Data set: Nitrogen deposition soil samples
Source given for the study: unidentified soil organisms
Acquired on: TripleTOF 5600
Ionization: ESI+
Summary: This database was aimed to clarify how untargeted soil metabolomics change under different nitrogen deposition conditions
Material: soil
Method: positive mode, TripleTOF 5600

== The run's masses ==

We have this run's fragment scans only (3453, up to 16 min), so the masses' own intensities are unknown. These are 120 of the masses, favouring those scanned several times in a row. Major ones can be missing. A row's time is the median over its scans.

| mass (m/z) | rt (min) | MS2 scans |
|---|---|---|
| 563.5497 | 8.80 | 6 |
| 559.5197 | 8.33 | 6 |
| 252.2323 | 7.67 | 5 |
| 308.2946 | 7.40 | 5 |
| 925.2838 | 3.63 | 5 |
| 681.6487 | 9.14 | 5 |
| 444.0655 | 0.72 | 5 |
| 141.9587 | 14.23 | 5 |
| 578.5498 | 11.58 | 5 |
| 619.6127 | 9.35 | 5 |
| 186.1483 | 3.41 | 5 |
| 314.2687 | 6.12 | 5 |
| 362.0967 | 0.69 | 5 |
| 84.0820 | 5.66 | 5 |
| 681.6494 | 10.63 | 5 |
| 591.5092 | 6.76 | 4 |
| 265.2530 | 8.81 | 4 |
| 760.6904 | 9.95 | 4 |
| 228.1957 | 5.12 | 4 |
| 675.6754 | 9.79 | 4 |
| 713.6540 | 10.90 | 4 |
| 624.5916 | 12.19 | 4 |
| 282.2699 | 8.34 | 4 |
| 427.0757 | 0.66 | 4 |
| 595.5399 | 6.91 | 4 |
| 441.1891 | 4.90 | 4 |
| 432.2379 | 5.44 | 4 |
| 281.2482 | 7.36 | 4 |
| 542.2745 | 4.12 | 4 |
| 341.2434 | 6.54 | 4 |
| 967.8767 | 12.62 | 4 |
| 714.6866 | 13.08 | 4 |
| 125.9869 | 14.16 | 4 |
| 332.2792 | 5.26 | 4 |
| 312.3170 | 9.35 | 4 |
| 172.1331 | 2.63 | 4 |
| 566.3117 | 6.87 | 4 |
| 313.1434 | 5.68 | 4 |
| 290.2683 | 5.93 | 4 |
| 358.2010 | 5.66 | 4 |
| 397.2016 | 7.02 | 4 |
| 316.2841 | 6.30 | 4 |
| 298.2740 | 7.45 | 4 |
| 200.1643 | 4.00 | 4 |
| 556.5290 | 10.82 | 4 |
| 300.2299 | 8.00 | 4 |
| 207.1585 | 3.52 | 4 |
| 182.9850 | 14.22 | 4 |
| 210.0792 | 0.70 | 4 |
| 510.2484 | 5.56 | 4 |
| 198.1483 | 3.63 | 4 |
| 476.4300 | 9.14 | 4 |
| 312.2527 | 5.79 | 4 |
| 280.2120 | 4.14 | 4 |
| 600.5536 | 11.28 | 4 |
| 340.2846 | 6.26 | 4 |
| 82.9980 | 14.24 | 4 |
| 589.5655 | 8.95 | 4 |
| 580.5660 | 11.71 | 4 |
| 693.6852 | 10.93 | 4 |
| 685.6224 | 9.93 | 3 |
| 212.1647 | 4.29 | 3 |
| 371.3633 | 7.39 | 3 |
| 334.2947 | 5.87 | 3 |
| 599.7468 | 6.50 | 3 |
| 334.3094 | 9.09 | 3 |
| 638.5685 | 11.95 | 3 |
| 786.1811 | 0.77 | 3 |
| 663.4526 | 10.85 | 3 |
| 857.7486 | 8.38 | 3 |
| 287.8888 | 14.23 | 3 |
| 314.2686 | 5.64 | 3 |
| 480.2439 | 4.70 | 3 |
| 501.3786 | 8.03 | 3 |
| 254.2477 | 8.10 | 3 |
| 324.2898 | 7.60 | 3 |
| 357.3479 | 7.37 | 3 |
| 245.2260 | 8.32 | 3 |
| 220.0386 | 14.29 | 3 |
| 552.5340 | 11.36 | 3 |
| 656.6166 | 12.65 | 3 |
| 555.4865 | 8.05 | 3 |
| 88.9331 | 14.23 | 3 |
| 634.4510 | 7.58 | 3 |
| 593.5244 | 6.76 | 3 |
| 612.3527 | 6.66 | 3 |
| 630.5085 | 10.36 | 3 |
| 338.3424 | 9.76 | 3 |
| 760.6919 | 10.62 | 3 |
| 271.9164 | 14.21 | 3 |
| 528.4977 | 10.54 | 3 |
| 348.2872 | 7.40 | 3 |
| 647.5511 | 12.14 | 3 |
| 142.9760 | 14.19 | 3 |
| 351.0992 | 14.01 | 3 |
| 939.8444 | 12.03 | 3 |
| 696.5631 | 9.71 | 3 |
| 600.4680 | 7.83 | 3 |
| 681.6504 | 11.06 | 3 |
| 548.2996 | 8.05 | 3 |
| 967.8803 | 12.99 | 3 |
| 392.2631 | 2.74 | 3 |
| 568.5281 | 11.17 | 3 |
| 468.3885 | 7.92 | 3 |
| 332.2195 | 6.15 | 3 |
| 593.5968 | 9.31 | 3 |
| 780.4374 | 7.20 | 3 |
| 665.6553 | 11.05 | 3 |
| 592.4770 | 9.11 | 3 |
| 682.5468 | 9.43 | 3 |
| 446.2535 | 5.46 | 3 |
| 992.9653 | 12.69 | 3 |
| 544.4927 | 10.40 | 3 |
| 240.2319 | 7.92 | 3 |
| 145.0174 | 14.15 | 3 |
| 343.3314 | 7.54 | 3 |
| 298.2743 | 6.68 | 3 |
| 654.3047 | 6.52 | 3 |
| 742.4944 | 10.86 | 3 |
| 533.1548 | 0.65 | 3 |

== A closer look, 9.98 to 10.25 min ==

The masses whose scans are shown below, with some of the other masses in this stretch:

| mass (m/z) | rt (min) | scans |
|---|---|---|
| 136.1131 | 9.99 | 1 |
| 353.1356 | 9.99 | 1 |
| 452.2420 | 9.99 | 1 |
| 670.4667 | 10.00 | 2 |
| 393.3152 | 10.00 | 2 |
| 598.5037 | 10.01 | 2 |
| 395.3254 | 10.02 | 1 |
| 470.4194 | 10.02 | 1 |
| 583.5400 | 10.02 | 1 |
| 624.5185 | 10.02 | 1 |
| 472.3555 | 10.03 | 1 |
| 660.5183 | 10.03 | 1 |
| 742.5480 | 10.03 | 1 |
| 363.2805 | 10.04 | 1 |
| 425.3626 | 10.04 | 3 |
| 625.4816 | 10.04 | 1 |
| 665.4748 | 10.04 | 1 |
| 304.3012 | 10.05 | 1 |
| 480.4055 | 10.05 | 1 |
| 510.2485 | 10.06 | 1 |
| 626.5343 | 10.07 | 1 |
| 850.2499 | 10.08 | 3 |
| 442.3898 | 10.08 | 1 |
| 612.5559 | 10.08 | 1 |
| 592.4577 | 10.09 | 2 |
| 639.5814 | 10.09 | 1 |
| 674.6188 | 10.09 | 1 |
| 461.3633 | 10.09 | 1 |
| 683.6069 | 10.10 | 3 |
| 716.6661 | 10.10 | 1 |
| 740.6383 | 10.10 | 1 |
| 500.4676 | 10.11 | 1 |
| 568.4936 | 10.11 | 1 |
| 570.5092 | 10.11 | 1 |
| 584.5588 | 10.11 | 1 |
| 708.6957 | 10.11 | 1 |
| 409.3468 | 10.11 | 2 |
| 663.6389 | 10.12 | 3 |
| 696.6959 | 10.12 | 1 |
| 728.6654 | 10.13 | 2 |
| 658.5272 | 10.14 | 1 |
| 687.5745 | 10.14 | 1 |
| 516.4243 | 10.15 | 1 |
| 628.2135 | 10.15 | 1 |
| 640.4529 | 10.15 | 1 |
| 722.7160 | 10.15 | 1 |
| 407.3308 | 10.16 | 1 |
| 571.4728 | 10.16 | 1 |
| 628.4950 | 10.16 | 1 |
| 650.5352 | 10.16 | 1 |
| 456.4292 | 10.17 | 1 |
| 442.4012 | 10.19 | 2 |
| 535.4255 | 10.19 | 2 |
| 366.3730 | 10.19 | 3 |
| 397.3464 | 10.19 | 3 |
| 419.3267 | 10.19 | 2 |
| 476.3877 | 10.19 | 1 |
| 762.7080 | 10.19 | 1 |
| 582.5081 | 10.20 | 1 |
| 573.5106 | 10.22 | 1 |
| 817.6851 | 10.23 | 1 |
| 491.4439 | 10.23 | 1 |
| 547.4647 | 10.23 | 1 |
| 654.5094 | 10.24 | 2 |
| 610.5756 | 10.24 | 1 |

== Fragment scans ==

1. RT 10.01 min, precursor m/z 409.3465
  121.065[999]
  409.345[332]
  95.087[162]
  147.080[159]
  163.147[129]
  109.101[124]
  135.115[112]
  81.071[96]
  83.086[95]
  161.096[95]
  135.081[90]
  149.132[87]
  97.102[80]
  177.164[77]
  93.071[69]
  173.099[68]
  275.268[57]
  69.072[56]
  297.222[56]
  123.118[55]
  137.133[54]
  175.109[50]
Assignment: C29H45O+; most likely C29H44O as [M+H]+. No structure assigned. Class: Steroids and steroid derivatives.
Structure candidates for C29H44O [M+H]+, most likely first:
- C=C(C)C(CC)CCC(C)C1CCC2C3CCC4=CC(=O)C=CC4(C)C3CCC12C (in silico): 0.14
- none of these: 0.86
Peak formulas, by exact mass:
- 83.086 C6H11+
- 93.071 C7H9+
- 97.102 C7H13+
- 109.101 C8H13+
- 121.065 C8H9O+
- 123.118 C9H15+
- 135.081 C9H11O+
- 137.133 C10H17+
- 147.080 C10H11O+
- 149.132 C11H17+
- 161.096 C11H13O+
- 163.147 C12H19+
- 177.164 C13H21+
- 297.222 C21H29O+
- 409.345 C29H45O+ (precursor)

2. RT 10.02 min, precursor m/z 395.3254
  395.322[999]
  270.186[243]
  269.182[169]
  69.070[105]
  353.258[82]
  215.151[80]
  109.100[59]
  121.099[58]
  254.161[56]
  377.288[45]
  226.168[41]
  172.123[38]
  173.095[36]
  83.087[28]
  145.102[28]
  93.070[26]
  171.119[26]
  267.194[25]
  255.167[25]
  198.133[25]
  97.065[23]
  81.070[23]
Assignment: Low-mass fragments fit 145.102 C11H13+, 97.065 C6H9O+, 93.070 C7H9+, 81.070 C6H9+, 69.070 C5H9+.

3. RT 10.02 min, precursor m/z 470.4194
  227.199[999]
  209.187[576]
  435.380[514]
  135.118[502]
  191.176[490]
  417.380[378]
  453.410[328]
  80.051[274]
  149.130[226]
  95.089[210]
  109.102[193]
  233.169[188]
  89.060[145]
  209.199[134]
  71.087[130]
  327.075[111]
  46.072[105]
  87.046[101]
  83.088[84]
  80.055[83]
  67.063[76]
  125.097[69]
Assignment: Best ion formula, uncertain: C28H56NO4+. This scan alone may not settle the call.

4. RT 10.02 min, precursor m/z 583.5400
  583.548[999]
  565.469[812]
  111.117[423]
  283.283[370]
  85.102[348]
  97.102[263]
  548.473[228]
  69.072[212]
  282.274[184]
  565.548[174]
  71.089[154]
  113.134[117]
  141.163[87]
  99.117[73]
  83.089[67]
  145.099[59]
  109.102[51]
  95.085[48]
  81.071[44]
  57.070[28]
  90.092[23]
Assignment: Low-mass fragments fit 141.163 C10H21+, 111.117 C8H15+, 99.117 C7H15+.

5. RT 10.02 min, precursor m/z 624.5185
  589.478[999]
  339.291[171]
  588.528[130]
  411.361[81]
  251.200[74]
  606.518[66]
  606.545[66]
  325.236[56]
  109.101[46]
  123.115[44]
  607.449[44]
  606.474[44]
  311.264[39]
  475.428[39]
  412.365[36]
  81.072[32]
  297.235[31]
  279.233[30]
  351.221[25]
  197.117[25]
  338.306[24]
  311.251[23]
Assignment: Best ion formula, uncertain: C37H70NO6+.
Peak formulas, by exact mass:
- 109.101 C8H13+
- 251.200 C16H27O2+
- 325.236 C19H33O4+
- 589.478 C37H65O5+ loss of H2O + NH3

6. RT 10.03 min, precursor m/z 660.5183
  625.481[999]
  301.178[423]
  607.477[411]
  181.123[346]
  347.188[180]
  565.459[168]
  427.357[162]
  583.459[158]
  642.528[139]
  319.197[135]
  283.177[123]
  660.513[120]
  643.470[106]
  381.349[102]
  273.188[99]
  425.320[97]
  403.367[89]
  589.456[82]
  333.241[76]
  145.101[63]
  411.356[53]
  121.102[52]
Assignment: Ion formula C40H70NO6+; adduct and structure open.
Peak formulas, by exact mass:
- 145.101 C11H13+
- 181.123 C11H17O2+
- 283.177 C15H25NO4+•
- 333.241 C21H33O3+
- 381.349 C28H45+
- 427.357 C29H47O2+
- 565.459 C38H61O3+
- 583.459 C37H61NO4+•
- 607.477 C36H65NO6+•
- 625.481 C40H65O5+ loss of H2O + NH3
- 660.513 C40H70NO6+ (precursor)

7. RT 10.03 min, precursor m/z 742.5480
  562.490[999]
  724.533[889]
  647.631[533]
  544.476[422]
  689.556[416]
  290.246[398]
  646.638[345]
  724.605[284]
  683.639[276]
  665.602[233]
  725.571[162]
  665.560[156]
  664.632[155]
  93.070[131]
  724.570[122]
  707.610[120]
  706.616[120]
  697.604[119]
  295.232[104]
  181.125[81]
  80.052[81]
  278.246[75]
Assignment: Best ion formula, uncertain: C41H76NO10+.

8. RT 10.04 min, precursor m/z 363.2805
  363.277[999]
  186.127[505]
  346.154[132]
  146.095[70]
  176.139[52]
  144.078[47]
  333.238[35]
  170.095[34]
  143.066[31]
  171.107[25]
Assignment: C25H35N2+; most likely C25H34N2 as [M+H]+. No structure assigned. This scan alone may not settle the call.
Structure candidates for C25H34N2 [M+H]+, most likely first:
- Bis(2,6-diisopropylphenyl)carbodiimide, CC(C)c1cccc(C(C)C)c1N=C=Nc1c(C(C)C)cccc1C(C)C: 0.35
- none of these: 0.65
Peak formulas, by exact mass:
- 186.127 C13H16N+
- 363.277 C25H35N2+ (precursor)

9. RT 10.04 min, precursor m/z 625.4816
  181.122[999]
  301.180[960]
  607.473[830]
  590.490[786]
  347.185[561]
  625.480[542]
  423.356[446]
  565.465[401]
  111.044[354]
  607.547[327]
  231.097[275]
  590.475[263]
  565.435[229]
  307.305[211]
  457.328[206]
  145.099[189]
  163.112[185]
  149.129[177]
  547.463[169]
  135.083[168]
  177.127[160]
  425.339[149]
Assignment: Best ion formula, uncertain: C40H65O5+.
Peak formulas, by exact mass:
- 111.044 C6H7O2+
- 163.112 C11H15O+
- 177.127 C12H17O+
- 181.122 C11H17O2+
- 301.180 C19H25O3+
- 347.185 C20H27O5+
- 425.339 C29H45O2+
- 457.328 C29H45O4+
- 565.465 C38H61O3+ loss of C2H4O2
- 607.473 C40H63O4+ loss of H2O
- 625.480 C40H65O5+ (precursor)

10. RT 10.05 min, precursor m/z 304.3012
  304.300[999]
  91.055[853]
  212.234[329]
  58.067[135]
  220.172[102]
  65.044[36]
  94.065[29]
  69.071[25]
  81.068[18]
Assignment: Best ion formula, uncertain: C21H38N+. This scan alone may not settle the call.

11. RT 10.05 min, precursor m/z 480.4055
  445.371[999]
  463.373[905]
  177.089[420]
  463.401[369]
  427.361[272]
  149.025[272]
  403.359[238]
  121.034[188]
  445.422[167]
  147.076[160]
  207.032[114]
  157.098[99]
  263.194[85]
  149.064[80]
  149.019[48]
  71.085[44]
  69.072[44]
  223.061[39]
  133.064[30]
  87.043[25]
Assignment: Best ion formula, uncertain: C29H54NO4+. This scan alone may not settle the call.

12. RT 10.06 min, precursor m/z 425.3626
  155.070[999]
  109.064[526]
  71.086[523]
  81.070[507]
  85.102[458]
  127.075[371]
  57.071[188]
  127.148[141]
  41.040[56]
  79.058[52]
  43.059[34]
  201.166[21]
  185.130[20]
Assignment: Level 2: DINCH | C26H48O4 | [M+H]+ | CC(C)CCCCCCOC(=O)C1CCCCC1C(=O)OCCCCCCC(C)C.
Peak formulas, by exact mass:
- 71.086 C5H11+ (piece *CCC(C)C)
- 81.070 C6H9+
- 85.102 C6H13+ (piece *CCCC(C)C)
- 109.064 C7H9O+
- 127.075 C7H11O2+
- 127.148 C9H19+ (piece *CCCCCCC(C)C)
- 155.070 C8H11O3+

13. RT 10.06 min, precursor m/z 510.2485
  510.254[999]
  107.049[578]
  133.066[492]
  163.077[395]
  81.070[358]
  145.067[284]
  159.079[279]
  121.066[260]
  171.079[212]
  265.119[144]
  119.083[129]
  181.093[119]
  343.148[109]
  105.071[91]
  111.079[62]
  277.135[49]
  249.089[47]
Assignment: Low-mass fragments fit 121.066 C8H9O+, 105.071 C8H9+, 81.070 C6H9+.

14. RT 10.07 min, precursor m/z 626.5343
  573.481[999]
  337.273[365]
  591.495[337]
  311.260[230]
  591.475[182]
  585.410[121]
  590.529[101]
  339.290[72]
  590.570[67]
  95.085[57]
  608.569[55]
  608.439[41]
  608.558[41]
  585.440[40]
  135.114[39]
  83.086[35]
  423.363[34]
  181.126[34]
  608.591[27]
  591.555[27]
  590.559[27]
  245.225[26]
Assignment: Best ion formula, uncertain: C37H72NO6+. This scan alone may not settle the call. Much of the strong signal is not assigned to this ion.

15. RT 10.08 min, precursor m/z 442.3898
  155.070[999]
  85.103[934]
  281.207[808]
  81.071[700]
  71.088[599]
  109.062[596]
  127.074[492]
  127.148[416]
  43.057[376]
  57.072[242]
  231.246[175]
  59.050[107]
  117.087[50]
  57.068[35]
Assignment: Appears at about the same time as scan 12, and the two masses fit one molecule, C26H48O4, as [M+H]+ there and [M+NH4]+ here. The ion is then C26H52NO4+.

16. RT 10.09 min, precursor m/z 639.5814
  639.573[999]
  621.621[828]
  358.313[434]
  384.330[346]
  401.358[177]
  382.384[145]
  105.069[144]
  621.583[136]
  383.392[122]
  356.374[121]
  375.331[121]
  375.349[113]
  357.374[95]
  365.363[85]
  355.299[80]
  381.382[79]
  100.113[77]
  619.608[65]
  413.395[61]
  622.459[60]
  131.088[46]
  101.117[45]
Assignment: Low-mass fragments fit 105.069 C8H9+, 100.113 C6H14N+.

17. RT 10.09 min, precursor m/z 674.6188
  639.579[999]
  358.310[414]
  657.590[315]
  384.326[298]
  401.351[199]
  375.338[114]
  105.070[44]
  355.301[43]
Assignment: Best ion formula, uncertain: C42H80N3O3+. This ion alone may not settle the call.
Peak formulas, by exact mass:
- 105.070 C8H9+
- 355.301 C25H39O+
- 358.310 C24H40NO+
- 375.338 C24H43N2O+
- 401.351 C26H45N2O+
- 639.579 C42H75N2O2+ loss of H2O + NH3
- 657.590 C42H77N2O3+ loss of NH3

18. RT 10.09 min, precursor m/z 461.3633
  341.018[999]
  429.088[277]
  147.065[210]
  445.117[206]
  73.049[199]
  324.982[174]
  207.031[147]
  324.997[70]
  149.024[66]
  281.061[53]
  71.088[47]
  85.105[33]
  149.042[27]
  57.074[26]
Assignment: Reads as siloxane background ion.

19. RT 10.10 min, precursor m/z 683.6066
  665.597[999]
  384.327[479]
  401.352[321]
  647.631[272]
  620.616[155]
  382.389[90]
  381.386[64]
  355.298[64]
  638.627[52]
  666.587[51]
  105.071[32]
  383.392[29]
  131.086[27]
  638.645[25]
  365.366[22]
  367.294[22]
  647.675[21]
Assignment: Ranked ion formulas (unconfirmed): C44H79N2O3+ 0.51. If right, neutral C44H78N2O3, [M+H]+. If C44H79N2O3+: fragment formulas: 665.597 C44H77N2O2+, 401.352 C26H45N2O+, 384.327 C26H42NO+, 381.386 C24H49N2O+, 355.298 C25H39O+. Losses from the precursor: H2O to 665.597.

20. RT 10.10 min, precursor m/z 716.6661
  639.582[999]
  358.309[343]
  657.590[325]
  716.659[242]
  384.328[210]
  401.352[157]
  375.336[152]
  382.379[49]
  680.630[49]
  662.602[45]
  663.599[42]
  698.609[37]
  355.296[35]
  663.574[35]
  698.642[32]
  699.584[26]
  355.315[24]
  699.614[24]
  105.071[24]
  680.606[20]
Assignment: Ranked ion formulas (unconfirmed): C45H86N3O3+ 0.47. Losses from the precursor: C3H9N to 657.590.

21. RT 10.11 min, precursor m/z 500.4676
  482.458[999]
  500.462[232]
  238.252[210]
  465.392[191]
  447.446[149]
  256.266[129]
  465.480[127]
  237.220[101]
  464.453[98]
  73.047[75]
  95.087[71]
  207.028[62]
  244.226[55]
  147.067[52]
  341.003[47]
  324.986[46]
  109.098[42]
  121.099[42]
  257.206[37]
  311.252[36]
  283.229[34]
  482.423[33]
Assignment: C30H62NO4+; most likely C30H61NO4 as [M+H]+. No structure assigned. Class: Sphingolipids. This scan alone may not settle the call.
Peak formulas, by exact mass:
- 237.220 C16H29O+
- 238.252 C16H32N+
- 244.226 C14H30NO2+
- 482.458 C30H60NO3+ loss of H2O
- 500.462 C30H62NO4+ (precursor)

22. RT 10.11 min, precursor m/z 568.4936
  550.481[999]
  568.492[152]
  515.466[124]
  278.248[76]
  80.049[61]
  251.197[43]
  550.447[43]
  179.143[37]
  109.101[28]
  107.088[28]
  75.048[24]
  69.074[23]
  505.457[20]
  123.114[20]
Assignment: Tentatively the lipid Cer 34:2;O4 (C34H65NO5, [M+H]+).
Peak formulas, by exact mass:
- 80.049 C5H6N+
- 278.248 C18H32NO+
- 515.466 C31H63O5+ loss of C3H3N
- 550.481 C34H64NO4+ loss of H2O
- 568.492 C34H66NO5+ (precursor)

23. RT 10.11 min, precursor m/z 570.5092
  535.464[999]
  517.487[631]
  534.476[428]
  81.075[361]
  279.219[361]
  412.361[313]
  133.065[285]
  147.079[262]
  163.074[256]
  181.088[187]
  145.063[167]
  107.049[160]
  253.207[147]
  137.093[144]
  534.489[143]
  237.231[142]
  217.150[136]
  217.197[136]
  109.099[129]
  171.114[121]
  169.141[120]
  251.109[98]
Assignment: Best ion formula, uncertain: C34H68NO5+.

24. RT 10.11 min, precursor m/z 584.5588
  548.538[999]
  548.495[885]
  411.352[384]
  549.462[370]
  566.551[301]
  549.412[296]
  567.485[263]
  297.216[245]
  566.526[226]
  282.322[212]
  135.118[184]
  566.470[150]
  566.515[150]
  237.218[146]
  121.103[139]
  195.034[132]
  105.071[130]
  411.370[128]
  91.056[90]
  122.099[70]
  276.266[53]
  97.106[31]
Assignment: Tentatively the lipid Cer 36:0;O3 (C36H73NO4, [M+H]+). Much of the strong signal is not assigned to this ion.

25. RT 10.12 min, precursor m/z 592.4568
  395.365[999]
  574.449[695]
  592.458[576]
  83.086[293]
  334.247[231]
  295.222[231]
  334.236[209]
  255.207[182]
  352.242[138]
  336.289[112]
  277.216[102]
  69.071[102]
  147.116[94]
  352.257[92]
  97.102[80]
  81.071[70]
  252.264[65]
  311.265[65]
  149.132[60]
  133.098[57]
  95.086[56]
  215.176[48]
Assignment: Ion formula C35H62NO6+; adduct and structure open.
Peak formulas, by exact mass:
- 69.071 C5H9+
- 81.071 C6H9+
- 83.086 C6H11+
- 95.086 C7H11+
- 97.102 C7H13+
- 147.116 C11H15+
- 149.132 C11H17+
- 277.216 C18H29O2+
- 334.236 C20H32NO3+
- 336.289 C21H38NO2+
- 395.365 C29H47+
- 574.449 C35H60NO5+ loss of H2O
- 592.458 C35H62NO6+ (precursor)

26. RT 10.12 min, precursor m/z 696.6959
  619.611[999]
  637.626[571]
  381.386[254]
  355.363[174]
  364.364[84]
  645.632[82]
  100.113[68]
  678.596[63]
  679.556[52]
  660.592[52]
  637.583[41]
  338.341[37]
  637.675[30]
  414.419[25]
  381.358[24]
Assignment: Reads as inorganic or metal-containing ion.

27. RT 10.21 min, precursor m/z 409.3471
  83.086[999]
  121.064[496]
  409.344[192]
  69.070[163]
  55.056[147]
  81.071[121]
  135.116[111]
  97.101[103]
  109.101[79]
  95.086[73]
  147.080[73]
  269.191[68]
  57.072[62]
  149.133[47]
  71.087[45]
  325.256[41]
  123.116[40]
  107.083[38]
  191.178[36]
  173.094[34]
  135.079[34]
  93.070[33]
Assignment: Tentatively CCC(C=CC(C)C1CCC2C3CCC4=CC(=O)C=CC4(C)C3CCC12C)C(C)C (C29H44O, [M+H]+). Class: Steroids and steroid derivatives.
Structure candidates for C29H44O [M+H]+, most likely first:
- CCC(C=CC(C)C1CCC2C3CCC4=CC(=O)C=CC4(C)C3CCC12C)C(C)C: 0.58
- CCC(C=CC(C)C1CCC2C3CC(=O)C4=CC=CCC4(C)C3CCC12C)C(C)C: 0.06
- CCC(C=CC(C)C1CCC2C3CCC4=CC=CC(=O)C4(C)C3CCC12C)C(C)C: 0.05
- none of these: 0.31
Peak formulas, by exact mass:
- 69.070 C5H9+
- 81.071 C6H9+
- 83.086 C6H11+
- 95.086 C7H11+
- 97.101 C7H13+
- 109.101 C8H13+
- 121.064 C8H9O+
- 123.116 C9H15+
- 147.080 C10H11O+
- 149.133 C11H17+
- 269.191 C19H25O+
- 409.344 C29H45O+ (precursor)

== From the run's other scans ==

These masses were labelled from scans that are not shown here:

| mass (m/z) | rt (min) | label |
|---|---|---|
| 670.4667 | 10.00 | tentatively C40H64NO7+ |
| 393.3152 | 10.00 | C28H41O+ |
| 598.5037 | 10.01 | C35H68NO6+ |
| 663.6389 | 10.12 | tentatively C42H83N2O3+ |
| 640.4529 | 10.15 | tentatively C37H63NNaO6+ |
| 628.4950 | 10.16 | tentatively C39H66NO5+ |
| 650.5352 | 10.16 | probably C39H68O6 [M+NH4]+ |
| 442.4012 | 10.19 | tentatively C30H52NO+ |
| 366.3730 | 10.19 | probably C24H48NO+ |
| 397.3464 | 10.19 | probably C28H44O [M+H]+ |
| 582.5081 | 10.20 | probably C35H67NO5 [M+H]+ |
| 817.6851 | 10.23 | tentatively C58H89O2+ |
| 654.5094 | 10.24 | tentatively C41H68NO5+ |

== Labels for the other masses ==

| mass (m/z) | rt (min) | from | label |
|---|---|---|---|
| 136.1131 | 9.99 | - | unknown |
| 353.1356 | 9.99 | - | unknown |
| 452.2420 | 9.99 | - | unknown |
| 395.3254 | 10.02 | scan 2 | unknown |
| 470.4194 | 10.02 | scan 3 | tentatively C28H56NO4+ |
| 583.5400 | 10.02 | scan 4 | unknown |
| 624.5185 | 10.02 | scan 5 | tentatively C37H70NO6+ |
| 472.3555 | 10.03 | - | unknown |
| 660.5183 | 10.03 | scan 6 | C40H70NO6+ |
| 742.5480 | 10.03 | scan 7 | tentatively C41H76NO10+ |
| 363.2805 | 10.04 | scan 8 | probably C25H34N2 [M+H]+ |
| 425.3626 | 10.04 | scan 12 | putatively DINCH, C26H48O4 [M+H]+, usually a lab contaminant |
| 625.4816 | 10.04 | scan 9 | tentatively C40H65O5+ |
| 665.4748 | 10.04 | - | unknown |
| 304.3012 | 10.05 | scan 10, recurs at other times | tentatively C21H38N+ (perhaps background, or a peak's tail) |
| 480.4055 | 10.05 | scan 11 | tentatively C29H54NO4+ |
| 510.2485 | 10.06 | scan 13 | unknown |
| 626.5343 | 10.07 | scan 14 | tentatively C37H72NO6+ (the spectrum may be mixed) |
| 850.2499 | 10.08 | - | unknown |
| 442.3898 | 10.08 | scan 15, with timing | probably [M+NH4]+ of the molecule that gives 425.3626 (putatively DINCH), usually a lab contaminant |
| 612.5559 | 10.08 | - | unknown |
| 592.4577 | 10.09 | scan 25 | C35H62NO6+ |
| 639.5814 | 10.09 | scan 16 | unknown |
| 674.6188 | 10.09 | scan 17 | tentatively C42H80N3O3+ |
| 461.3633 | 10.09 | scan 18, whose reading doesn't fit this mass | unknown |
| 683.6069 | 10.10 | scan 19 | unknown |
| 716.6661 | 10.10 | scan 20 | unknown |
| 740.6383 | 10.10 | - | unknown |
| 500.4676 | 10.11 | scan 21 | probably C30H61NO4 [M+H]+ |
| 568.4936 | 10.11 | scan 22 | tentatively Cer 34:2;O4, C34H65NO5 [M+H]+ |
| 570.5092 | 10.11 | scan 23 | tentatively C34H68NO5+ |
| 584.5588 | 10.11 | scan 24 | tentatively Cer 36:0;O3, C36H73NO4 [M+H]+ (the spectrum may be mixed) |
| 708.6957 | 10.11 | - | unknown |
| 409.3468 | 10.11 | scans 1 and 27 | tentatively CCC(C=CC(C)C1CCC2C3CCC4=CC(=O)C=CC4(C)C3CCC12C)C(C)C, C29H44O [M+H]+ |
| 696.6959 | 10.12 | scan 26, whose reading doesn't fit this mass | unknown |
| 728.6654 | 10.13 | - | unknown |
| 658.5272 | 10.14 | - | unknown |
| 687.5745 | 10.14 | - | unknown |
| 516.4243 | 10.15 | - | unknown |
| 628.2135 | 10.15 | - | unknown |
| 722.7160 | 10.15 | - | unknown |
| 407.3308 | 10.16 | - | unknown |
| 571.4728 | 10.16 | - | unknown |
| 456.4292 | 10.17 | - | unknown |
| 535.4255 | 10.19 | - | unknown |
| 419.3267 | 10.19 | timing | probably [M+Na]+ of the molecule that gives 397.3464 (C28H44O) |
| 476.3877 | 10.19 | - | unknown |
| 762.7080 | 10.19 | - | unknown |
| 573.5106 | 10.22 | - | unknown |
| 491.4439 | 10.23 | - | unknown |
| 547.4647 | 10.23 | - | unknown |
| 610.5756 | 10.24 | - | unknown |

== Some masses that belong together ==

- At 10.04 min, 2 masses probably come from one molecule, putatively DINCH (C26H48O4), usually a lab contaminant: 425.3626 [M+H]+ and 442.3898 [M+NH4]+.
- At 10.19 min, 2 masses probably come from one molecule, C28H44O: 397.3464 [M+H]+ and 419.3267 [M+Na]+.